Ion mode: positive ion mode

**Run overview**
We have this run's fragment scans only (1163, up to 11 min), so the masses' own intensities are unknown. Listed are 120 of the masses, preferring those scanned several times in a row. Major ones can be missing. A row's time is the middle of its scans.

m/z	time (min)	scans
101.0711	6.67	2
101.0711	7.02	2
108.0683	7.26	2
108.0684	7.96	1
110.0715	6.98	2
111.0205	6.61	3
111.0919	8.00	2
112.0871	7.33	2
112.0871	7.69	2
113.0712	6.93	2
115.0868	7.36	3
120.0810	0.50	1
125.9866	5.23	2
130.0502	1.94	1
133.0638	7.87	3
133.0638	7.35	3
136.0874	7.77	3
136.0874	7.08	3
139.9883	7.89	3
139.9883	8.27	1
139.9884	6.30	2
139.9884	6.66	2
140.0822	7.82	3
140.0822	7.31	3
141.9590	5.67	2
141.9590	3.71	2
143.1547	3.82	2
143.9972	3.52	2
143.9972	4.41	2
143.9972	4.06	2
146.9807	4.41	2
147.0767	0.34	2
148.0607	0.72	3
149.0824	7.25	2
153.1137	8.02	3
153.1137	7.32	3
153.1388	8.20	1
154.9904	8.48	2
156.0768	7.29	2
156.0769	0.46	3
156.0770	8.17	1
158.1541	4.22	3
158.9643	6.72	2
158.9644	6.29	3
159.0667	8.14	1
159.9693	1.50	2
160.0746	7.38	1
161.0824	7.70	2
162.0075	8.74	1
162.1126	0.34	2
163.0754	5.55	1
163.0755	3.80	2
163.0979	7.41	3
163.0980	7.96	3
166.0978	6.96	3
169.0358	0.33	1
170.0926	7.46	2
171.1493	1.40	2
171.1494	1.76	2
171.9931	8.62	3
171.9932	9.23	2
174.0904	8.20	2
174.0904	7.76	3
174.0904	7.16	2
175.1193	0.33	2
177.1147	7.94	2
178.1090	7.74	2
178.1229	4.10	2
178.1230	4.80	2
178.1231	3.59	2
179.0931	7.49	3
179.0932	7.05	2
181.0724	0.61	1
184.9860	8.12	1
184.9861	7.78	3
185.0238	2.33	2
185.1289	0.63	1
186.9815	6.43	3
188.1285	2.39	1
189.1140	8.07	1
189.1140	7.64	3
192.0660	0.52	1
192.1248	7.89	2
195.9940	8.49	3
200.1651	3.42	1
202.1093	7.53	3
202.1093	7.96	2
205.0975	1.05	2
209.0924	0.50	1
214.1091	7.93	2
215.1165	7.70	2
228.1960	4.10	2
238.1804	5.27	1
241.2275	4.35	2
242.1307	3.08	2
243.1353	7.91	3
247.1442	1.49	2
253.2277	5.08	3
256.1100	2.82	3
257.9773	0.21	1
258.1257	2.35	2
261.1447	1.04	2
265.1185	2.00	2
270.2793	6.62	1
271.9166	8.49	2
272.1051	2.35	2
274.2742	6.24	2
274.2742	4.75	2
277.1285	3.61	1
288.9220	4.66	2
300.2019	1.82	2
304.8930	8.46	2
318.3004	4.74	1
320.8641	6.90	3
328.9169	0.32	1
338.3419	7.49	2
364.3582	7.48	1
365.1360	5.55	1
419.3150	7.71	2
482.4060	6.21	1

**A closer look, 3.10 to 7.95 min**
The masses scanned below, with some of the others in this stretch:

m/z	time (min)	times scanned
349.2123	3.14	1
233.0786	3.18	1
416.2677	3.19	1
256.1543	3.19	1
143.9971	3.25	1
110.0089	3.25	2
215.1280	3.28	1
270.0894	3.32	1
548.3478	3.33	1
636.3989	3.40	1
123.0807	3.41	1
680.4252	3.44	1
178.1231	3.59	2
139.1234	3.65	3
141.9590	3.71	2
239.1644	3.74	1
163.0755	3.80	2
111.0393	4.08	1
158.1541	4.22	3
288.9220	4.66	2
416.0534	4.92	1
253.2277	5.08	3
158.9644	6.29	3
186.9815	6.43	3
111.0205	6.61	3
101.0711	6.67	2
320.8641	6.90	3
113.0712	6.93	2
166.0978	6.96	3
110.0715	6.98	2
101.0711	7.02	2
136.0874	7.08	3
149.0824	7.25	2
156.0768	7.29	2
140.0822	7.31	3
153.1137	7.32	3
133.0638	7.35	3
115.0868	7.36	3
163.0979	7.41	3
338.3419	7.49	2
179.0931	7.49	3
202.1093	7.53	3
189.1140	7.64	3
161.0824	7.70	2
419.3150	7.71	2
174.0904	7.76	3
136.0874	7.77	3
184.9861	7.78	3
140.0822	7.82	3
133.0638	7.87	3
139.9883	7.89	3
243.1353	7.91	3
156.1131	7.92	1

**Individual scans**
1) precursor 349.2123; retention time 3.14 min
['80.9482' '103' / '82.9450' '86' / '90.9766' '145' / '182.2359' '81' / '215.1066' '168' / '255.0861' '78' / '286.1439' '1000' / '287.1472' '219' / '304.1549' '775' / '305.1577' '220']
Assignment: Losses from the precursor: C2H7N to 304.1549. Formula candidates: C19H29N2O4+, score 0.30.

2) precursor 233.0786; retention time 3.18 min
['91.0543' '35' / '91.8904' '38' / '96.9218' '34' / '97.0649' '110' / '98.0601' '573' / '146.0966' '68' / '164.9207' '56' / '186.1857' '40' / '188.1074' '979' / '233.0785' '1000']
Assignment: Best ion formula, uncertain: C11H14NaO4+. A better scan would help confirm this. Some main peaks are unassigned, so the spectrum may be mixed.

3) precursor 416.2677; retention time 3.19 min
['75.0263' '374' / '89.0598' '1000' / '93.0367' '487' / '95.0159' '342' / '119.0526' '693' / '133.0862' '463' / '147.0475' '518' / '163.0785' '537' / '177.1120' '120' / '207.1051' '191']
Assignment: Small ions: 133.0862 C6H13O3+, 89.0598 C4H9O2+. Often a marker: 133.0862 (polyethylene glycol unit), 89.0598 (polyethylene glycol unit); isomers are possible.

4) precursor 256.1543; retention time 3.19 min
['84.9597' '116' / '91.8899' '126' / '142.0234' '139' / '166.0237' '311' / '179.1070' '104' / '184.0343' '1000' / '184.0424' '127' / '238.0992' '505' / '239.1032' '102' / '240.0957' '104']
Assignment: No annotation.

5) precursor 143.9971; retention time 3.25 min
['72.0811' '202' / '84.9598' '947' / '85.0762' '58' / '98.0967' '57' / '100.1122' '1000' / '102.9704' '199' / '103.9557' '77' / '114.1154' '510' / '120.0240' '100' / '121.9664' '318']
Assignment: Unknown.

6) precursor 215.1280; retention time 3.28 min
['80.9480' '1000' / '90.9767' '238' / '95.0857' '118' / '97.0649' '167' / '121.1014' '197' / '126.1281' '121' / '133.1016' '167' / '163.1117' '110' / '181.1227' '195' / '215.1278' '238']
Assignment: Best ion formula, uncertain: C11H19O4+. Some main peaks are unassigned, so the spectrum may be mixed.

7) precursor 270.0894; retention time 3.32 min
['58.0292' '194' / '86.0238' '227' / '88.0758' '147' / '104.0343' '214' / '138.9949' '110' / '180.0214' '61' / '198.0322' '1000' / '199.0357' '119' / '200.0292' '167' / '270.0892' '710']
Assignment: Best ion formula, uncertain: C13H17ClNO3+.
Peak assignments: 270.0892 C13H17ClNO3+ (precursor); 198.0322 C9H9ClNO2+ (C4H8O lost); 180.0214 C9H7ClNO+ (C4H10O2 lost); 138.9949 C7H4ClO+; 104.0343 C3H6NO3+; 88.0758 C4H10NO+; 86.0238 C3H4NO2+; 58.0292 C2H4NO+

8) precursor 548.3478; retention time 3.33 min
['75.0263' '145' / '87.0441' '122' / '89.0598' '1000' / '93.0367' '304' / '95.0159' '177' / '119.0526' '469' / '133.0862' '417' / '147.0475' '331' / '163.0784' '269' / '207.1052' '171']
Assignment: Small ions: 133.0862 C6H13O3+, 89.0598 C4H9O2+, 87.0441 C4H7O2+. Often a marker: 133.0862 (polyethylene glycol unit), 89.0598 (polyethylene glycol unit); isomers are possible.

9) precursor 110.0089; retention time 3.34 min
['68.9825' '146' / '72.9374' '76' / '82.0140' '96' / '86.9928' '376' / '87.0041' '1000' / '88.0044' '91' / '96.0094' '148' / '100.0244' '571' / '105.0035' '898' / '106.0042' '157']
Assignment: Likely magnesium adduct ion: MgC3H4NO2+.

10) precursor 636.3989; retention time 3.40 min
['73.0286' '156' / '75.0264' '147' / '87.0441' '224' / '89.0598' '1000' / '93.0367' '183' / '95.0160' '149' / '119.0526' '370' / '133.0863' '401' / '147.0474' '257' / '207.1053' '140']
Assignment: Small ions: 133.0863 C6H13O3+, 89.0598 C4H9O2+, 87.0441 C4H7O2+, 73.0286 C3H5O2+. Often a marker: 133.0863 (polyethylene glycol unit), 89.0598 (polyethylene glycol unit); isomers are possible.

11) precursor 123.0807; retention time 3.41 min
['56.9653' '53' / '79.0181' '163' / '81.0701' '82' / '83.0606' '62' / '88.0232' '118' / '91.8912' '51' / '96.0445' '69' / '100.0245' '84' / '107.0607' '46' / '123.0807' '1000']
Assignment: Likely formula C8H10O ([M+H]+, ion C8H11O+).

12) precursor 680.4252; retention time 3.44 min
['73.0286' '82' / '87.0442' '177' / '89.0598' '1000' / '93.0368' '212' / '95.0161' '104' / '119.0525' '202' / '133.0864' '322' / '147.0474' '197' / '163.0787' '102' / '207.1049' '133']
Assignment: Small ions: 133.0864 C6H13O3+, 89.0598 C4H9O2+, 87.0442 C4H7O2+, 73.0286 C3H5O2+. Often a marker: 133.0864 (polyethylene glycol unit), 89.0598 (polyethylene glycol unit); isomers are possible.

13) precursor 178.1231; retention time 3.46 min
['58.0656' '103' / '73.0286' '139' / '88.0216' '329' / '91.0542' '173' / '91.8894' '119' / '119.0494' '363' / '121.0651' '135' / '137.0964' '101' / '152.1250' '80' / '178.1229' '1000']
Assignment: Best ion formula, uncertain: C11H16NO+.

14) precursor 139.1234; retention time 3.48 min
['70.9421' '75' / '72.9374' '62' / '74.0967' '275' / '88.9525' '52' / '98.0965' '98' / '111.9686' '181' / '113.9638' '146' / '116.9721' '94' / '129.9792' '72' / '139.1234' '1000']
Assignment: Best ion formula, uncertain: C8H15N2+. A better scan would help confirm this.

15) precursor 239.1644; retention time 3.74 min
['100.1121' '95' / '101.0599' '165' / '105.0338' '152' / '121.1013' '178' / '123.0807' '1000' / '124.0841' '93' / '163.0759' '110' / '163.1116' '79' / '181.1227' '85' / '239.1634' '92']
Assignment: Likely formula C14H22O3 ([M+H]+, ion C14H23O3+).
Peak assignments: 239.1634 C14H23O3+ (precursor); 181.1227 C11H17O2+ (C3H6O lost); 163.1116 C11H15O+ (C3H8O2 lost); 123.0807 C8H11O+; 121.1013 C9H13+; 105.0338 C7H5O+; 101.0599 C5H9O2+
Structure candidates for C14H22O3 [M+H]+, most likely first: 2-[(3S,4R)-4-methyl-2-oxo-3-(3-oxobutyl)cyclohexyl]propanal, CC(=O)CCC1C(=O)C(C(C)C=O)CCC1C, p=0.11; CC(=O)CC=C=C1C(C)(C)CC(O)CC1(C)O, p=0.03; not listed, p=0.86

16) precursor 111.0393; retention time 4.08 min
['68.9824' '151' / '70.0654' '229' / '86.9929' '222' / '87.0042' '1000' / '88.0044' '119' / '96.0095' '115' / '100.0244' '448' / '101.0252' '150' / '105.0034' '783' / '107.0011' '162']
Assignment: Not annotated.

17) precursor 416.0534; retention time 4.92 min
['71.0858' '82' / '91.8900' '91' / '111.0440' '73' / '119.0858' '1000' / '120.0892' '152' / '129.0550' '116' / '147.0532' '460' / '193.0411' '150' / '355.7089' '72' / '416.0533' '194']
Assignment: Small ions: 129.0550 C6H9O3+, 119.0858 C9H11+, 111.0440 C6H7O2+, 71.0858 C5H11+. Formula candidates: C16H13F3N3O5S+, score 0.19.

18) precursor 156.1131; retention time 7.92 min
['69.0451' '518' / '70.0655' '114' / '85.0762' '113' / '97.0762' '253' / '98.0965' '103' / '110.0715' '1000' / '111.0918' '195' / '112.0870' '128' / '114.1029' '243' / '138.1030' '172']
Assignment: Likely formula C7H13N3O ([M+H]+, ion C7H14N3O+).
Peak assignments: 138.1030 C7H12N3+ (H2O lost); 114.1029 C5H12N3+ (C2H2O lost); 112.0870 C5H10N3+ (C2H4O lost); 111.0918 C6H11N2+ (CH3NO lost); 110.0715 C5H8N3+ (C2H6O lost); 98.0965 C6H12N+ (CH2N2O lost); 97.0762 C5H9N2+ (C2H5NO lost); 85.0762 C4H9N2+ (C3H5NO lost); 70.0655 C4H8N+ (C3H6N2O lost); 69.0451 C3H5N2+ (C4H9NO lost)

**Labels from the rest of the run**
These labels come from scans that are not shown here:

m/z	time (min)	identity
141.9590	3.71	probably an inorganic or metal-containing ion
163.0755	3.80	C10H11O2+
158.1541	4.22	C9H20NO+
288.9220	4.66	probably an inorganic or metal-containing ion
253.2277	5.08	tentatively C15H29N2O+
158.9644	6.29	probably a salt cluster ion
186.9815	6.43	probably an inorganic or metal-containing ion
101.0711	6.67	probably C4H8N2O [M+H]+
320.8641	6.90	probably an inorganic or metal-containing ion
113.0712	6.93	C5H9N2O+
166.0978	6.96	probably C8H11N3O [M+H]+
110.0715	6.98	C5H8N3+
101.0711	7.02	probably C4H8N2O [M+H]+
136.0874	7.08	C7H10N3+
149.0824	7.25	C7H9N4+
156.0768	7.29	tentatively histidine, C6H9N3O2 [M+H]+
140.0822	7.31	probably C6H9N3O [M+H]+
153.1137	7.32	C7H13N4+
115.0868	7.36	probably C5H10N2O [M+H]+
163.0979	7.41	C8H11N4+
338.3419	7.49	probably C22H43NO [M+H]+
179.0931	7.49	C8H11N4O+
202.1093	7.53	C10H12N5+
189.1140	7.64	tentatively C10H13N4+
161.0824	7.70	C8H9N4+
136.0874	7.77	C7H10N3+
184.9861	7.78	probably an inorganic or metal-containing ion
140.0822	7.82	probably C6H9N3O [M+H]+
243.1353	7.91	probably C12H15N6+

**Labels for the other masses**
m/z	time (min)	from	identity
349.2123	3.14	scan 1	unlabelled
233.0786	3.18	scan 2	tentatively C11H14NaO4+ (the spectrum may be mixed)
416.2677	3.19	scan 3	unlabelled
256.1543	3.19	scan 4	unlabelled
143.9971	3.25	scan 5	unlabelled
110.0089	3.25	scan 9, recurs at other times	probably a magnesium adduct ion (perhaps background, or a peak's tail)
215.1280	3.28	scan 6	tentatively C11H19O4+ (the spectrum may be mixed)
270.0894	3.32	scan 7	tentatively C13H17ClNO3+
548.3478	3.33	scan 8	unlabelled
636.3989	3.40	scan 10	unlabelled
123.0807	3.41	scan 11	probably C8H10O [M+H]+
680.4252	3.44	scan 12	unlabelled
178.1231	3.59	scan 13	tentatively C11H16NO+
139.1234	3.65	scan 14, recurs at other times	tentatively C8H15N2+ (perhaps background, or a peak's tail)
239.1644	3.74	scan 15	probably C14H22O3 [M+H]+
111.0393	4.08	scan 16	unlabelled
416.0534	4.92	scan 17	unlabelled
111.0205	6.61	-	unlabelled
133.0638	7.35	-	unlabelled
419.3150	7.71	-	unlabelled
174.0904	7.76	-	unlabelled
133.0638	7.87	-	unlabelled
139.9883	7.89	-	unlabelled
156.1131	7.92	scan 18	probably C7H13N3O [M+H]+